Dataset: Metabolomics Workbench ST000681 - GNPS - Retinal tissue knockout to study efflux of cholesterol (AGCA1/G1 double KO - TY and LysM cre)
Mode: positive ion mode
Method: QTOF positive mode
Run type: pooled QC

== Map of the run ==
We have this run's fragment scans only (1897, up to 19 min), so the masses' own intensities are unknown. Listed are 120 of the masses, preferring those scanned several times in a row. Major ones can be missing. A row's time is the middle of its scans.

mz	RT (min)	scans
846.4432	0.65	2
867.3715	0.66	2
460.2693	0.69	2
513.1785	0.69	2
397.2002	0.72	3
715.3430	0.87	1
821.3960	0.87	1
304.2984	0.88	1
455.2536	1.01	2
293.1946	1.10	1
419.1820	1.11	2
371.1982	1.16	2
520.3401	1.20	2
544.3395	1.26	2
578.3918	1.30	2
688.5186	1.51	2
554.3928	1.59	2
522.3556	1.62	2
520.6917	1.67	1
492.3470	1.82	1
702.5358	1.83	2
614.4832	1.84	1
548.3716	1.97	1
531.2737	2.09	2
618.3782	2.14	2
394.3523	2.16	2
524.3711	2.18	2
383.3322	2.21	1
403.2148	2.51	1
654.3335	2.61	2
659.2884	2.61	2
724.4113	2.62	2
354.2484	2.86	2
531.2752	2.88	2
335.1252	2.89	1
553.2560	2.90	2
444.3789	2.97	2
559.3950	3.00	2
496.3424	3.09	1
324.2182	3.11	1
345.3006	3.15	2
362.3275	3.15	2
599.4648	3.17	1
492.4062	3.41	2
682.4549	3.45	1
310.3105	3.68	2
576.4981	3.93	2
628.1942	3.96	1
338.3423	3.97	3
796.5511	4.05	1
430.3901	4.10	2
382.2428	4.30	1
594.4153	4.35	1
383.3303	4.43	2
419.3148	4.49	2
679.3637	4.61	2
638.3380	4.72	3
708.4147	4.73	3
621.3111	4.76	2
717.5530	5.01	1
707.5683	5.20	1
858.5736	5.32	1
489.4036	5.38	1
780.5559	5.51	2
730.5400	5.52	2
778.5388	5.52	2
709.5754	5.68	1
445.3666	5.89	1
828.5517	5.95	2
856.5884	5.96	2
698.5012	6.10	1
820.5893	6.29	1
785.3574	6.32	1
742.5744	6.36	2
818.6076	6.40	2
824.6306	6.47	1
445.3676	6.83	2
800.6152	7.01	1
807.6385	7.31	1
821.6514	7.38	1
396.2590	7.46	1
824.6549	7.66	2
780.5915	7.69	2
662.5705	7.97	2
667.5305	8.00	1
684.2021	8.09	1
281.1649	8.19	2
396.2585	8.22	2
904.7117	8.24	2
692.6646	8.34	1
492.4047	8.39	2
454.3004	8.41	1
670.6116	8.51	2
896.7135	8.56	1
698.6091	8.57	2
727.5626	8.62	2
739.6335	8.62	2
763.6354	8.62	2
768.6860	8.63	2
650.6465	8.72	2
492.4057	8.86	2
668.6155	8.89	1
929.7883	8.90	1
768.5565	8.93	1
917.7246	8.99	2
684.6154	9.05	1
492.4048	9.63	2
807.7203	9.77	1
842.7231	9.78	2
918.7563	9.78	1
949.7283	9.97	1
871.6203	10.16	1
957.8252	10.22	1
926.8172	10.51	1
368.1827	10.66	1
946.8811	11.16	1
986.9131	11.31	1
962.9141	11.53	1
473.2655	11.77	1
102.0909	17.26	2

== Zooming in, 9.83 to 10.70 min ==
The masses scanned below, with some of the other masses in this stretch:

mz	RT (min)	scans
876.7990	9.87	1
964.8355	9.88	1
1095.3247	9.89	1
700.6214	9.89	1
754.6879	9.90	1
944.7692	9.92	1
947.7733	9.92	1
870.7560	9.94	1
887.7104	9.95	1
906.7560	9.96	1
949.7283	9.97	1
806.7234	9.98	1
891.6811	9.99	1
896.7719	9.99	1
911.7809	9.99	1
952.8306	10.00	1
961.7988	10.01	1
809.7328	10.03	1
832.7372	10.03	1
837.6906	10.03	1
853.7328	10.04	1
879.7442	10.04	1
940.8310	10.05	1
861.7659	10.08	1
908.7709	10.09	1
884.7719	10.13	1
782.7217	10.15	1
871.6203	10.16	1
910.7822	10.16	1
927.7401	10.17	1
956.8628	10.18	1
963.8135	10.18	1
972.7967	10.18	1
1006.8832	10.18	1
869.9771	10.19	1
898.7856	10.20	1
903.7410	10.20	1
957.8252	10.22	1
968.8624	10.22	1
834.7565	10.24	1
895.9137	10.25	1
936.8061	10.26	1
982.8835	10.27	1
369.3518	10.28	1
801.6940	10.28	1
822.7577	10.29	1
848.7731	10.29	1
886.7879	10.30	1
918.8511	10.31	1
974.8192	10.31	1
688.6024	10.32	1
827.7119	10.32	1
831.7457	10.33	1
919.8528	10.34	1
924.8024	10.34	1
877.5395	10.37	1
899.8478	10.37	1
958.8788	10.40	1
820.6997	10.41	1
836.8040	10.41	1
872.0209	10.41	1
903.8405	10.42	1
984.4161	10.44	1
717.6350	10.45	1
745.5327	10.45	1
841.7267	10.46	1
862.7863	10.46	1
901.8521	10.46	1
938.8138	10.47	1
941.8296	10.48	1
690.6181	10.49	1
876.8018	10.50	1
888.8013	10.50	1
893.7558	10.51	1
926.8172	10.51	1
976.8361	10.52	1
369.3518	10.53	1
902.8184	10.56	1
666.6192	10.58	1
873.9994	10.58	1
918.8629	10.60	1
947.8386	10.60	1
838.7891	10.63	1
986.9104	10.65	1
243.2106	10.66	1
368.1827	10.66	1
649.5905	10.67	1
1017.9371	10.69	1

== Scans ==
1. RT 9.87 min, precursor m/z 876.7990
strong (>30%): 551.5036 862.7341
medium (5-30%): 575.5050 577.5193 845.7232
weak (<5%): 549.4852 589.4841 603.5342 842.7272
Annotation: Tentative composition C55H106NO6+.

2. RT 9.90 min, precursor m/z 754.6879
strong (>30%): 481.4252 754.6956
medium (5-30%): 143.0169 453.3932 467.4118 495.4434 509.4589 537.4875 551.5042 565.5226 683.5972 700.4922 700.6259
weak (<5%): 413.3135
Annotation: No formula scored well. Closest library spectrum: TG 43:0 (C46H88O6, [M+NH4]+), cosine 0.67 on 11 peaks; too weak to name it.

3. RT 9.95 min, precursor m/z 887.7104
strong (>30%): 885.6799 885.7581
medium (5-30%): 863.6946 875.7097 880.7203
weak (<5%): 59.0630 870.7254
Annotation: Ion formula C56H96NaO6+; adduct and structure open. This ion alone may not settle the call. Much of the strong signal is not assigned to this ion.

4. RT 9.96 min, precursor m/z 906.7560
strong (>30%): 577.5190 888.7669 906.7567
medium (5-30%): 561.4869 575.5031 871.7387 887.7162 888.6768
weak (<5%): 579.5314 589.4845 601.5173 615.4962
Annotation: Tentative composition C58H100NO6+. Estimated probability 0.89. Likely class: Glycerolipids.
Peak formulas, by exact mass: 906.7567 = C58H100NO6+ (precursor); 871.7387 = C58H97NO4+•; 577.5190 = C37H69O4+; 575.5031 = C37H67O4+; 561.4869 = C36H65O4+

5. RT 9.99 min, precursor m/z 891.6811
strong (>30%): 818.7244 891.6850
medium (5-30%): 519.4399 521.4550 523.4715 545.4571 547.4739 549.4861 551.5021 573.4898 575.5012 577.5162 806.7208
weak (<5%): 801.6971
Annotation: Tentative composition C55H96KO6+. This ion alone may not settle the call.

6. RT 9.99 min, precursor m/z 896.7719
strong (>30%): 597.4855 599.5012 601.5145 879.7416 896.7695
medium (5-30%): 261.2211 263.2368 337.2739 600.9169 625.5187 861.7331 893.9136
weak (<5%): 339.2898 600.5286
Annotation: triacylglycerol; TG 54:6; C57H98O6; [M+NH4]+. Sum composition; the individual chains are not resolved.
Peak formulas, by exact mass: 896.7695 = C57H102NO6+ (precursor); 879.7416 = C57H99O6+ loss of NH3; 861.7331 = C57H97O5+ loss of H2O + NH3; 625.5187 = C41H69O4+; 599.5012 = C39H67O4+; 597.4855 = C39H65O4+; 339.2898 = C21H39O3+; 337.2739 = C21H37O3+; 263.2368 = C18H31O+; 261.2211 = C18H29O+

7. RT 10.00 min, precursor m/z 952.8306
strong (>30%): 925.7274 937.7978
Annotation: Tentative composition C59H111NNaO6+. This ion alone may not settle the call.

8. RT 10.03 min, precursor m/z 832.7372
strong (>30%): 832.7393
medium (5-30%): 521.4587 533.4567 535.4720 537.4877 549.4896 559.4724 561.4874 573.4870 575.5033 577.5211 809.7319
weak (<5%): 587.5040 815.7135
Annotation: [M+NH4]+ of TG 49:3, C52H94O6 (rule-based lipid annotation).
Peak formulas, by exact mass: 832.7393 = C52H98NO6+ (precursor); 815.7135 = C52H95O6+ loss of NH3; 587.5040 = C38H67O4+; 577.5211 = C37H69O4+; 575.5033 = C37H67O4+; 573.4870 = C37H65O4+; 561.4874 = C36H65O4+; 559.4724 = C36H63O4+; 549.4896 = C35H65O4+; 537.4877 = C34H65O4+; 535.4720 = C34H63O4+; 533.4567 = C34H61O4+; 521.4587 = C33H61O4+

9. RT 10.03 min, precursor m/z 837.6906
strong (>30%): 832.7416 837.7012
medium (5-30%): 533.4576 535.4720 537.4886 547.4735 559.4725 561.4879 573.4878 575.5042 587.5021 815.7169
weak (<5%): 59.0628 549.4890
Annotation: Appears at about the same time as scan 8, and together they fit one molecule, C52H94O6, as [M+NH4]+ there and [M+Na]+ here. So this ion is probably C52H94NaO6+.
Peak formulas, by exact mass: 837.7012 = C52H94NaO6+ (precursor); 575.5042 = C37H67O4+; 561.4879 = C36H65O4+; 559.4725 = C36H63O4+; 547.4735 = C35H63O4+; 537.4886 = C34H65O4+; 533.4576 = C34H61O4+

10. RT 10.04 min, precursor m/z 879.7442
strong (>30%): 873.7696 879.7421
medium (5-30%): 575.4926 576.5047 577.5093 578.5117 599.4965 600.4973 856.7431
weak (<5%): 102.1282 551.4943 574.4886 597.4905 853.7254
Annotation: Elutes with scan 6, and the two masses fit one molecule, C57H98O6, as [M+NH4]+ there and [M+H]+ here. So this ion is probably C57H99O6+.

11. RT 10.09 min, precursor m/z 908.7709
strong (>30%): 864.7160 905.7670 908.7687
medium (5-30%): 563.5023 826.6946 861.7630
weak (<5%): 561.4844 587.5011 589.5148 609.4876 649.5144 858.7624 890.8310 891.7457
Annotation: triacylglycerol; TG 55:7; C58H98O6; [M+NH4]+.
Peak formulas, by exact mass: 908.7687 = C58H102NO6+ (precursor); 891.7457 = C58H99O6+ loss of NH3; 864.7160 = C56H96O6+•; 826.6946 = C52H92NO6+ loss of C6H10; 609.4876 = C40H65O4+; 587.5011 = C38H67O4+; 563.5023 = C36H67O4+; 561.4844 = C36H65O4+

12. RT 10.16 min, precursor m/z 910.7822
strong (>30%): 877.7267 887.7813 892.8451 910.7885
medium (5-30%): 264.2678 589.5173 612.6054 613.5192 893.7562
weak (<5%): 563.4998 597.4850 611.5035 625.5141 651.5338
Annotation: Tentative composition C58H104NO6+. Much of the strong signal is not assigned to this ion.

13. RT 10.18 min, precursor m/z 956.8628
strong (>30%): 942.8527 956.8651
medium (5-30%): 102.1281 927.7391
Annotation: Tentative composition C61H114NO6+.

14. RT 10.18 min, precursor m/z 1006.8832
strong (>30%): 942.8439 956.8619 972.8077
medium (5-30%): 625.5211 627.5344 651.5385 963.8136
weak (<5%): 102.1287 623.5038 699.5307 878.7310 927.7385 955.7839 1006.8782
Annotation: Tentative composition C65H116NO6+. Much of the strong signal is not assigned to this ion.

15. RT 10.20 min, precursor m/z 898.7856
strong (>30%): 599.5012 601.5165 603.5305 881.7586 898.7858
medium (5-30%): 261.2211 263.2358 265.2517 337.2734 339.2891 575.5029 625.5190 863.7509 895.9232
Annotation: Level 3: TG 54:5 | C57H100O6 | [M+NH4]+. Only the total of carbons and double bonds is known.
Peak formulas, by exact mass: 898.7858 = C57H104NO6+ (precursor); 881.7586 = C57H101O6+ loss of NH3; 863.7509 = C57H99O5+ loss of H2O + NH3; 625.5190 = C41H69O4+; 601.5165 = C39H69O4+; 599.5012 = C39H67O4+; 575.5029 = C37H67O4+; 339.2891 = C21H39O3+; 337.2734 = C21H37O3+; 265.2517 = C18H33O+; 263.2358 = C18H31O+; 261.2211 = C18H29O+

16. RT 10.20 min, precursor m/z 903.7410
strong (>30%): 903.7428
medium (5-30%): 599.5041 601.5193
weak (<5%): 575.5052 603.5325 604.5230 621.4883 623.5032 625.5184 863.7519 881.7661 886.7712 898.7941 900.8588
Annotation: Elutes with scan 15, and together they fit one molecule, C57H100O6, as [M+NH4]+ there and [M+Na]+ here. That would make the ion C57H100NaO6+.
Peak formulas, by exact mass: 903.7428 = C57H100NaO6+ (precursor); 863.7519 = C57H99O5+ loss of HNaO; 621.4883 = C41H65O4+; 601.5193 = C39H69O4+; 599.5041 = C39H67O4+; 575.5052 = C37H67O4+

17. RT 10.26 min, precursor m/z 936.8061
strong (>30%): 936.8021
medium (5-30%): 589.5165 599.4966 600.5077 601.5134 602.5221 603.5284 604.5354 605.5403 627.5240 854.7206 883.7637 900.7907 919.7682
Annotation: Precursor ion composition C60H106NO6+; no structure assigned.
Peak formulas, by exact mass: 936.8021 = C60H106NO6+ (precursor); 883.7637 = C56H101NO6+•; 854.7206 = C54H96NO6+ loss of C6H10; 627.5240 = C40H69NO4+•; 605.5403 = C38H71NO4+•; 600.5077 = C39H68O4+•; 589.5165 = C38H69O4+

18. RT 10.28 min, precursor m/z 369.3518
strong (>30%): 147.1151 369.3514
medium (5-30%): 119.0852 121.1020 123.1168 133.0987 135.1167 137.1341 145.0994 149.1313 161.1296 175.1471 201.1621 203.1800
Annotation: Ion formula C27H45+; adduct and structure open. A better scan would help confirm this.

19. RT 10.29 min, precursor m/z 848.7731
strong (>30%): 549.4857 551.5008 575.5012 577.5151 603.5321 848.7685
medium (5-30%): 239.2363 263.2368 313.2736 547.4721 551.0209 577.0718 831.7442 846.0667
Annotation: Lipid: TG 50:2 (C53H98O6, [M+NH4]+).
Peak formulas, by exact mass: 848.7685 = C53H102NO6+ (precursor); 831.7442 = C53H99O6+ loss of NH3; 603.5321 = C39H71O4+; 575.5012 = C37H67O4+; 551.5008 = C35H67O4+; 549.4857 = C35H65O4+; 547.4721 = C35H63O4+; 313.2736 = C19H37O3+; 263.2368 = C18H31O+; 239.2363 = C16H31O+

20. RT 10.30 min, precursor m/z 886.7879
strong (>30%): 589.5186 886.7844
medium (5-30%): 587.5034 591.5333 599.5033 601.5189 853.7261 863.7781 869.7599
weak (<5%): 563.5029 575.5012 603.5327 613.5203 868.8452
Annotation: [M+NH4]+ of TG 53:4, C56H100O6 (rule-based lipid annotation). Only the total of carbons and double bonds is known.
Peak formulas, by exact mass: 886.7844 = C56H104NO6+ (precursor); 869.7599 = C56H101O6+ loss of NH3; 613.5203 = C40H69O4+; 603.5327 = C39H71O4+; 601.5189 = C39H69O4+; 599.5033 = C39H67O4+; 591.5333 = C38H71O4+; 589.5186 = C38H69O4+; 587.5034 = C38H67O4+; 575.5012 = C37H67O4+; 563.5029 = C36H67O4+

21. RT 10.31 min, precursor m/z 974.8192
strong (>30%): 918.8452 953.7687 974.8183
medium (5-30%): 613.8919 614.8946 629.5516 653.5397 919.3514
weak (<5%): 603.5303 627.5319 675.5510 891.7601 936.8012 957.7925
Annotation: Tentative composition C63H108NO6+. Much of the strong signal is not assigned to this ion.

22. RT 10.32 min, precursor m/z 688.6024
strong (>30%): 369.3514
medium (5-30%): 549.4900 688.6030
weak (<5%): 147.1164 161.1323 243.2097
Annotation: Lipid: CE 20:5 (C47H74O2, [M+NH4]+).
Peak formulas, by exact mass: 688.6030 = C47H78NO2+ (precursor); 549.4900 = C38H63NO+•; 369.3514 = C27H45+

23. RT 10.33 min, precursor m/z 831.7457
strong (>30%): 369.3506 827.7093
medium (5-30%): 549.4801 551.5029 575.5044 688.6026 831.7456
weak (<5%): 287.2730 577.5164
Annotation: Appears at about the same time as scan 19, and the two masses fit one molecule, C53H98O6, as [M+NH4]+ there and [M+H]+ here. So this ion is probably C53H99O6+.
Peak formulas, by exact mass: 831.7456 = C53H99O6+ (precursor); 688.6026 = C44H80O5+•; 575.5044 = C37H67O4+; 551.5029 = C35H67O4+; 369.3506 = C27H45+

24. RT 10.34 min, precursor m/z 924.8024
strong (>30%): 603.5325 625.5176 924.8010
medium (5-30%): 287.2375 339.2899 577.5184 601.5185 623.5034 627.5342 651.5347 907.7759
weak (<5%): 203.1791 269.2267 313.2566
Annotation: triacylglycerol; TG 56:6; C59H102O6; [M+NH4]+. Sum composition; the individual chains are not resolved.
Peak formulas, by exact mass: 924.8010 = C59H106NO6+ (precursor); 907.7759 = C59H103O6+ loss of NH3; 651.5347 = C43H71O4+; 627.5342 = C41H71O4+; 625.5176 = C41H69O4+; 623.5034 = C41H67O4+; 603.5325 = C39H71O4+; 601.5185 = C39H69O4+; 577.5184 = C37H69O4+; 339.2899 = C21H39O3+; 287.2375 = C20H31O+; 269.2267 = C20H29+; 203.1791 = C15H23+

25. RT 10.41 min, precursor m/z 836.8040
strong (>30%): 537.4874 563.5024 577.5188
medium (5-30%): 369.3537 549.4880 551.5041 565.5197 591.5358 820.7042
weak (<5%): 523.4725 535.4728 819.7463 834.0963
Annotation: Tentative composition C53H106NO5+.

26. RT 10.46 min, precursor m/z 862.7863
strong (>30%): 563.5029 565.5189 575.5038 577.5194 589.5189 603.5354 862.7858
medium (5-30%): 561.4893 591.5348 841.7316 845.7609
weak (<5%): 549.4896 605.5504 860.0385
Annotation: Lipid: TG 51:2 (C54H100O6, [M+NH4]+).
Peak formulas, by exact mass: 862.7858 = C54H104NO6+ (precursor); 845.7609 = C54H101O6+ loss of NH3; 603.5354 = C39H71O4+; 591.5348 = C38H71O4+; 589.5189 = C38H69O4+; 577.5194 = C37H69O4+; 575.5038 = C37H67O4+; 565.5189 = C36H69O4+; 563.5029 = C36H67O4+; 561.4893 = C36H65O4+; 549.4896 = C35H65O4+

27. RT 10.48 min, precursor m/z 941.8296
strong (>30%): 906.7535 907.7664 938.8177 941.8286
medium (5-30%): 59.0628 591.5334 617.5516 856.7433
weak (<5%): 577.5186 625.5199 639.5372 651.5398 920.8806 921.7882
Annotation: Tentative composition C59H109N2O6+. This ion alone may not settle the call. Much of the strong signal is not assigned to this ion.

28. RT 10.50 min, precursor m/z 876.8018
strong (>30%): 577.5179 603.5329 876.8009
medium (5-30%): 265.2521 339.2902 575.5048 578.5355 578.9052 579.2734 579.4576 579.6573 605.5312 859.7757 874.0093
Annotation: [M+NH4]+ of TG 52:2, C55H102O6 (rule-based lipid annotation).
Peak formulas, by exact mass: 876.8009 = C55H106NO6+ (precursor); 859.7757 = C55H103O6+ loss of NH3; 603.5329 = C39H71O4+; 577.5179 = C37H69O4+; 575.5048 = C37H67O4+; 339.2902 = C21H39O3+; 265.2521 = C18H33O+

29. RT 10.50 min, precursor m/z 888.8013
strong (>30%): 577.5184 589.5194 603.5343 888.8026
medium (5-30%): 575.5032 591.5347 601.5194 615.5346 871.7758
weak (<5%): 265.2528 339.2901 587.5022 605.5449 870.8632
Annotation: [M+NH4]+ of TG 53:3, C56H102O6 (rule-based lipid annotation). Only the total of carbons and double bonds is known.
Peak formulas, by exact mass: 888.8026 = C56H106NO6+ (precursor); 871.7758 = C56H103O6+ loss of NH3; 615.5346 = C40H71O4+; 603.5343 = C39H71O4+; 601.5194 = C39H69O4+; 591.5347 = C38H71O4+; 589.5194 = C38H69O4+; 587.5022 = C38H67O4+; 577.5184 = C37H69O4+; 575.5032 = C37H67O4+; 265.2528 = C18H33O+

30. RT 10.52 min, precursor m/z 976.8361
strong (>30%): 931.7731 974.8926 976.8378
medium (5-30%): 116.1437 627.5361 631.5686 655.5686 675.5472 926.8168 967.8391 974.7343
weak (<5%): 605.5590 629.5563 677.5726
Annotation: Ion C63H110NO6+, likely [M+NH4]+ of C63H106O6; structure open. Estimated probability 0.79. Likely class: Glycerolipids.
Peak formulas, by exact mass: 976.8378 = C63H110NO6+ (precursor); 931.7731 = C61H103O6+ loss of C2H7N; 926.8168 = C59H108NO6+ loss of C4H2; 677.5726 = C42H77O6+; 627.5361 = C41H71O4+

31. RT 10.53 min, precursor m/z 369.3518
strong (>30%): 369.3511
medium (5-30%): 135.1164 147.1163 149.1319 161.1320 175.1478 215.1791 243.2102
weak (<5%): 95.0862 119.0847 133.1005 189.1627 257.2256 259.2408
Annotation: Ion formula C27H45+; adduct and structure open. Estimated probability 1.00. Likely class: Steroids and steroid derivatives.
Peak formulas, by exact mass: 369.3511 = C27H45+ (precursor); 259.2408 = C19H31+; 257.2256 = C19H29+; 243.2102 = C18H27+; 215.1791 = C16H23+; 189.1627 = C14H21+; 175.1478 = C13H19+; 161.1320 = C12H17+; 149.1319 = C11H17+; 147.1163 = C11H15+; 135.1164 = C10H15+; 133.1005 = C10H13+; 119.0847 = C9H11+; 95.0862 = C7H11+

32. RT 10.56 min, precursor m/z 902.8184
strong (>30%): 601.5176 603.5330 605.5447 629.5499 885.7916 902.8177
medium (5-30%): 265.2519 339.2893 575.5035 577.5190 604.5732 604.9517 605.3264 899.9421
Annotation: Lipid: TG 54:3 (C57H104O6, [M+NH4]+). Only the total of carbons and double bonds is known.
Peak formulas, by exact mass: 902.8177 = C57H108NO6+ (precursor); 885.7916 = C57H105O6+ loss of NH3; 629.5499 = C41H73O4+; 603.5330 = C39H71O4+; 601.5176 = C39H69O4+; 577.5190 = C37H69O4+; 575.5035 = C37H67O4+; 339.2893 = C21H39O3+; 265.2519 = C18H33O+

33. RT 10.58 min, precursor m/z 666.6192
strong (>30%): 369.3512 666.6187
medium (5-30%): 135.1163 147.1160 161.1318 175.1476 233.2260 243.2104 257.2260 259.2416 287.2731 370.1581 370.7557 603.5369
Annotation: Lipid: CE 18:2 (C45H76O2, [M+NH4]+).
Peak formulas, by exact mass: 666.6187 = C45H80NO2+ (precursor); 369.3512 = C27H45+; 287.2731 = C21H35+; 259.2416 = C19H31+; 257.2260 = C19H29+; 243.2104 = C18H27+; 233.2260 = C17H29+; 175.1476 = C13H19+; 161.1318 = C12H17+; 147.1160 = C11H15+; 135.1163 = C10H15+

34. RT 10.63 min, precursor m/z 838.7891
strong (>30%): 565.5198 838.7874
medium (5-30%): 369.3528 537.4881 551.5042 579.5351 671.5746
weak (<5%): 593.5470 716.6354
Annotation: Level 3: TG 49:0 | C52H100O6 | [M+NH4]+. Sum composition; the individual chains are not resolved.
Peak formulas, by exact mass: 838.7874 = C52H104NO6+ (precursor); 593.5470 = C38H73O4+; 579.5351 = C37H71O4+; 565.5198 = C36H69O4+; 551.5042 = C35H67O4+; 537.4881 = C34H65O4+; 369.3528 = C27H45+

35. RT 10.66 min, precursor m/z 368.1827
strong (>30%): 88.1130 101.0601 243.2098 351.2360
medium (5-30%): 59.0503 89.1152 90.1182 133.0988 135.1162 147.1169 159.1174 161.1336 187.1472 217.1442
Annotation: Fragments with one fitting formula: 159.1174 C12H15+, 147.1169 C11H15+, 135.1162 C10H15+, 101.0601 C5H9O2+. No formula scored well. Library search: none.

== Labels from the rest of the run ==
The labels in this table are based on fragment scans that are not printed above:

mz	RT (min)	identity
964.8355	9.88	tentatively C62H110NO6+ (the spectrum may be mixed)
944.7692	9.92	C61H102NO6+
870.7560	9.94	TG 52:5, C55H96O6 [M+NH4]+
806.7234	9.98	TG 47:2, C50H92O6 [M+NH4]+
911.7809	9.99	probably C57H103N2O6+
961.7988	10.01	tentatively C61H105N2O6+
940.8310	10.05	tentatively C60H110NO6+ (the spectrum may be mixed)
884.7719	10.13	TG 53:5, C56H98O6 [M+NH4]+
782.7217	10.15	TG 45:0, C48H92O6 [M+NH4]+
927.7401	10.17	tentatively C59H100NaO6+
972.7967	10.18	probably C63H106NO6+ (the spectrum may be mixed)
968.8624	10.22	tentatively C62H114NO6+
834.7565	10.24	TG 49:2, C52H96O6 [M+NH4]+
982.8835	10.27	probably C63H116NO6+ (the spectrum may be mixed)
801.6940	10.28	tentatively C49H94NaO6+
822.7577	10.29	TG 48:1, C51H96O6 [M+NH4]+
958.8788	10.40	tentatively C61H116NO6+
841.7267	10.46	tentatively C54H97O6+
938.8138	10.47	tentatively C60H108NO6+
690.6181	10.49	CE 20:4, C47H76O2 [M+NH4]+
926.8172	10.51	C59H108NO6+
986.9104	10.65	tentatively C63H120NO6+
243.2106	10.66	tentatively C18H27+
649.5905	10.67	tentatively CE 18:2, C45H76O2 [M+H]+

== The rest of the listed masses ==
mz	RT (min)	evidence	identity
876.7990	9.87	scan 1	tentatively C55H106NO6+
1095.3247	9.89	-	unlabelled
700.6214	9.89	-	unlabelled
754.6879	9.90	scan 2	unlabelled
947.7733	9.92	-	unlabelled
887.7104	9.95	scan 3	probably C56H96NaO6+ (the spectrum may be mixed)
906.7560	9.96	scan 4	tentatively C58H100NO6+
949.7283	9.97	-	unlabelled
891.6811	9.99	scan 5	tentatively C55H96KO6+
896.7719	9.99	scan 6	TG 54:6, C57H98O6 [M+NH4]+
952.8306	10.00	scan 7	tentatively C59H111NNaO6+
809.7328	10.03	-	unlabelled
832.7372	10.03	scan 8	TG 49:3, C52H94O6 [M+NH4]+
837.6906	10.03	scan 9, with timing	probably [M+Na]+ of the molecule that gives 832.7372 (TG 49:3)
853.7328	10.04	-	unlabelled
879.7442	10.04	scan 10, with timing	probably [M+H]+ of the molecule that gives 896.7719 (TG 54:6)
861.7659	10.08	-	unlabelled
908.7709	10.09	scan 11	TG 55:7, C58H98O6 [M+NH4]+
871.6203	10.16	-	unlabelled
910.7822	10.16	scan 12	tentatively C58H104NO6+ (the spectrum may be mixed)
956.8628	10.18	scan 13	tentatively C61H114NO6+
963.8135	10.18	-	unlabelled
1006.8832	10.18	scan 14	tentatively C65H116NO6+ (the spectrum may be mixed)
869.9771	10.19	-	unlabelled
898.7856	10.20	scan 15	TG 54:5, C57H100O6 [M+NH4]+
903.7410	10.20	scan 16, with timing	probably [M+Na]+ of the molecule that gives 898.7856 (TG 54:5)
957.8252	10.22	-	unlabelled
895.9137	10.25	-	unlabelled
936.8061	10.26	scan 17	C60H106NO6+
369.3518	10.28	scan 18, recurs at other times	probably C27H45+ (perhaps background, or a peak's tail)
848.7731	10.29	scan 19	TG 50:2, C53H98O6 [M+NH4]+
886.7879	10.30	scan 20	TG 53:4, C56H100O6 [M+NH4]+
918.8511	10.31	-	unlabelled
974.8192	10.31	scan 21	tentatively C63H108NO6+ (the spectrum may be mixed)
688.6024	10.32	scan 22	CE 20:5, C47H74O2 [M+NH4]+
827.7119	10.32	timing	probably [M+Na]+ of the molecule that gives 822.7577 (TG 48:1)
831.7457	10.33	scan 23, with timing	probably [M+H]+ of the molecule that gives 848.7731 (TG 50:2)
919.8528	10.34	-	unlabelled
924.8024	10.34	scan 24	TG 56:6, C59H102O6 [M+NH4]+
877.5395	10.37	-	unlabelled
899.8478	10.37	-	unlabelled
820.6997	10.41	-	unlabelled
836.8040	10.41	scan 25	tentatively C53H106NO5+
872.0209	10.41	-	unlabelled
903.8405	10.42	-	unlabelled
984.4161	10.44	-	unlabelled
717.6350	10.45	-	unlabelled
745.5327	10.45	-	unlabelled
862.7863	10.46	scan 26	TG 51:2, C54H100O6 [M+NH4]+
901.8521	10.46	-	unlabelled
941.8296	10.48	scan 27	tentatively C59H109N2O6+ (the spectrum may be mixed)
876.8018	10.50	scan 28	TG 52:2, C55H102O6 [M+NH4]+
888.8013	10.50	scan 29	TG 53:3, C56H102O6 [M+NH4]+
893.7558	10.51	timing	probably [M+Na]+ of the molecule that gives 888.8013 (TG 53:3)
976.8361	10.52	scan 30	probably C63H106O6 [M+NH4]+
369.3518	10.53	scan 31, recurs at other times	C27H45+ (perhaps background, or a peak's tail)
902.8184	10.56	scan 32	TG 54:3, C57H104O6 [M+NH4]+
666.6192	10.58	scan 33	CE 18:2, C45H76O2 [M+NH4]+
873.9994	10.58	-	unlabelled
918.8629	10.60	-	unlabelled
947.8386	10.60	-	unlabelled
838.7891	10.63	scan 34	TG 49:0, C52H100O6 [M+NH4]+
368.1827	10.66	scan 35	unlabelled
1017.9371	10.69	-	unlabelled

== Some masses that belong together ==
- At 9.99 min, 2 masses probably come from one molecule, TG 54:6 (C57H98O6): 896.7719 [M+NH4]+ and 879.7442 [M+H]+.
- At 10.03 min, 2 masses probably come from one molecule, TG 49:3 (C52H94O6): 832.7372 [M+NH4]+ and 837.6906 [M+Na]+.
- At 10.20 min, 2 masses probably come from one molecule, TG 54:5 (C57H100O6): 898.7856 [M+NH4]+ and 903.7410 [M+Na]+.
- At 10.29 min, 2 masses probably come from one molecule, TG 48:1 (C51H96O6): 822.7577 [M+NH4]+ and 827.7119 [M+Na]+.
- At 10.29 min, 2 masses probably come from one molecule, TG 50:2 (C53H98O6): 848.7731 [M+NH4]+ and 831.7457 [M+H]+.
- At 10.50 min, 2 masses probably come from one molecule, TG 53:3 (C56H102O6): 888.8013 [M+NH4]+ and 893.7558 [M+Na]+.